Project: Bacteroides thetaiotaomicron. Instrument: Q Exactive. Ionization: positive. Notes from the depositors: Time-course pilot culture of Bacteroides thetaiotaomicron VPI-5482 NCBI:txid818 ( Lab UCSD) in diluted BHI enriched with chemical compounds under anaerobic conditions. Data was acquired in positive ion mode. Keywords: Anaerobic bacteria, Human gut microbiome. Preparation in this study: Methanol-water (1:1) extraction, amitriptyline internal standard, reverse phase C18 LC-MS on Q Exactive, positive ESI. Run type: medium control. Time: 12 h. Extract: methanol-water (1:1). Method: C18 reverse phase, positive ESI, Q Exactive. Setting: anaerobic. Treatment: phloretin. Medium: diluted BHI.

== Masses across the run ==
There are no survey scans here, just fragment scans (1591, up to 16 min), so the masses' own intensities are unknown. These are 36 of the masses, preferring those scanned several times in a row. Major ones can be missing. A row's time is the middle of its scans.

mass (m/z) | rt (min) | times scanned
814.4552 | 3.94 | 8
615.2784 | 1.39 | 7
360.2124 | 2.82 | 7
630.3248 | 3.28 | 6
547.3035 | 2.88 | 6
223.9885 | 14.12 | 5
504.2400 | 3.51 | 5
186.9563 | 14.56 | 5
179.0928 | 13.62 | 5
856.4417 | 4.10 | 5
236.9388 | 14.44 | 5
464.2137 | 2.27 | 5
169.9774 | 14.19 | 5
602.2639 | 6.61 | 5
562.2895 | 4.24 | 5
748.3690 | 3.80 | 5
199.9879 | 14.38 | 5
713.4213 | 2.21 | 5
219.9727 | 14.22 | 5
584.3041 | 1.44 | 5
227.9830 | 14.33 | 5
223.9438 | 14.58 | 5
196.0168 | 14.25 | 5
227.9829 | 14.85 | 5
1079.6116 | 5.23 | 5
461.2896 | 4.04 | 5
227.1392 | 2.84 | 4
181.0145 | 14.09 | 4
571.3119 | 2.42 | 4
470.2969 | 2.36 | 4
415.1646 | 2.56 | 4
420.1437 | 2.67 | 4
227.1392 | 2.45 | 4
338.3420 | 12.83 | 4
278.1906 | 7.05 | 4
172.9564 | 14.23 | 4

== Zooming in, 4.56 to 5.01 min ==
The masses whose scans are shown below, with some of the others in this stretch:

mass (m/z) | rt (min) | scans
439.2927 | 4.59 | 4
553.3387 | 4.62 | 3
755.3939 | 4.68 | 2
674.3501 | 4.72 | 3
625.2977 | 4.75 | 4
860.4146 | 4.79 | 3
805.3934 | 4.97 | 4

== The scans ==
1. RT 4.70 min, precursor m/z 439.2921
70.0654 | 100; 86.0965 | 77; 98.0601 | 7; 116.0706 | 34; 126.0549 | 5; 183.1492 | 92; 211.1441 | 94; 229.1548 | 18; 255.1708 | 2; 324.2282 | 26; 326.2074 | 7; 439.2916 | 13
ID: Likely formula C22H38N4O5 ([M+H]+, ion C22H39N4O5+). Likely class: Polypeptides.
Ranked candidates for C22H38N4O5 [M+H]+: CC(C)CC(N)C(=O)N1CCCC1C(=O)NC(CC(C)C)C(=O)N1CCCC1C(=O)O (in silico) 0.07; CCC(C)C(N)C(=O)N1CCCC1C(=O)NC(CC(C)C)C(=O)N1CCCC1C(=O)O (in silico) 0.04; CCC(C)C(NC(=O)C1CCCN1C(=O)C(N)CC(C)C)C(=O)N1CCCC1C(=O)O (in silico) 0.03; not listed 0.86
Peak assignments: 70.0654 = C4H8N+; 86.0965 = C5H12N+; 98.0601 = C5H8NO+; 116.0706 = C5H10NO2+; 126.0549 = C6H8NO2+; 183.1492 = C10H19N2O+; 211.1441 = C11H19N2O2+; 229.1548 = C11H21N2O3+; 324.2282 = C17H30N3O3+; 326.2074 = C16H28N3O4+; 439.2916 = C22H39N4O5+ precursor

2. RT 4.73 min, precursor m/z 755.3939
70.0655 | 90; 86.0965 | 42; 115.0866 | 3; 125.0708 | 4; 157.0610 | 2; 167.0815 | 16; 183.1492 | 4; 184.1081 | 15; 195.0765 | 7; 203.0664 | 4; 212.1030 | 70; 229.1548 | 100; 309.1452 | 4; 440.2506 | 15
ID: Likely formula C33H54N8O12 ([M+H]+, ion C33H55N8O12+). Likely class: Peptidomimetics.
Ranked candidates for C33H54N8O12 [M+H]+: CCC(C)C(NC(=O)C1CCCN1C(=O)C(CC(N)=O)NC(=O)C1CCCN1C(=O)C(NC(=O)C(CC(=O)O)NC(=O)C(N)CO)C(C)CC)C(=O)O (in silico) 0.10; not listed 0.90
Peak assignments: 70.0655 = C4H8N+; 86.0965 = C5H12N+; 125.0708 = C6H9N2O+; 167.0815 = C8H11N2O2+; 184.1081 = C8H14N3O2+; 195.0765 = C9H11N2O3+; 212.1030 = C9H14N3O3+; 229.1548 = C11H21N2O3+

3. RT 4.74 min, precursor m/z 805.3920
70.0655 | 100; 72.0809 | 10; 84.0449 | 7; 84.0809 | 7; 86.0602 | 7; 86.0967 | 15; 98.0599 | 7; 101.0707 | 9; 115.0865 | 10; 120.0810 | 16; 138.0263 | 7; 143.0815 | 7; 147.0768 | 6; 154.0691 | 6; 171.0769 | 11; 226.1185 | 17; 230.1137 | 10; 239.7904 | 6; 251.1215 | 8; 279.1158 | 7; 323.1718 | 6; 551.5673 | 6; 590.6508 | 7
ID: Likely formula C37H56N8O10S ([M+H]+, ion C37H57N8O10S+).
Peak assignments: 70.0655 = C4H8N+; 72.0809 = C4H10N+; 84.0449 = C4H6NO+; 84.0809 = C5H10N+; 86.0602 = C4H8NO+; 86.0967 = C5H12N+; 98.0599 = C5H8NO+; 101.0707 = C4H9N2O+; 115.0865 = C5H11N2O+; 120.0810 = C8H10N+; 143.0815 = C6H11N2O2+; 147.0768 = C5H11N2O3+; 154.0691 = C8H12NS+; 171.0769 = C7H11N2O3+; 226.1185 = C10H16N3O3+; 230.1137 = C9H16N3O4+

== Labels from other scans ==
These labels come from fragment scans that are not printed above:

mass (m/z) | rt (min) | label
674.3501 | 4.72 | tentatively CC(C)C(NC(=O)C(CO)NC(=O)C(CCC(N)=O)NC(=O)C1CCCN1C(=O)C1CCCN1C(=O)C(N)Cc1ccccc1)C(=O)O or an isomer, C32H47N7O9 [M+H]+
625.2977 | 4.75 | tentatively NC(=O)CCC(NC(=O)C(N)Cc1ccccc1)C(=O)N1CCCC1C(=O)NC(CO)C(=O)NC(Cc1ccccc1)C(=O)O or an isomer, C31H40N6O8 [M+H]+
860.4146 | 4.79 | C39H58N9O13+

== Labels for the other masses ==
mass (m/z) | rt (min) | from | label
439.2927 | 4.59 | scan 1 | probably C22H38N4O5 [M+H]+
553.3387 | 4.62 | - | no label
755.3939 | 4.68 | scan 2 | probably C33H54N8O12 [M+H]+
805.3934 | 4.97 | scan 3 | probably C37H56N8O10S [M+H]+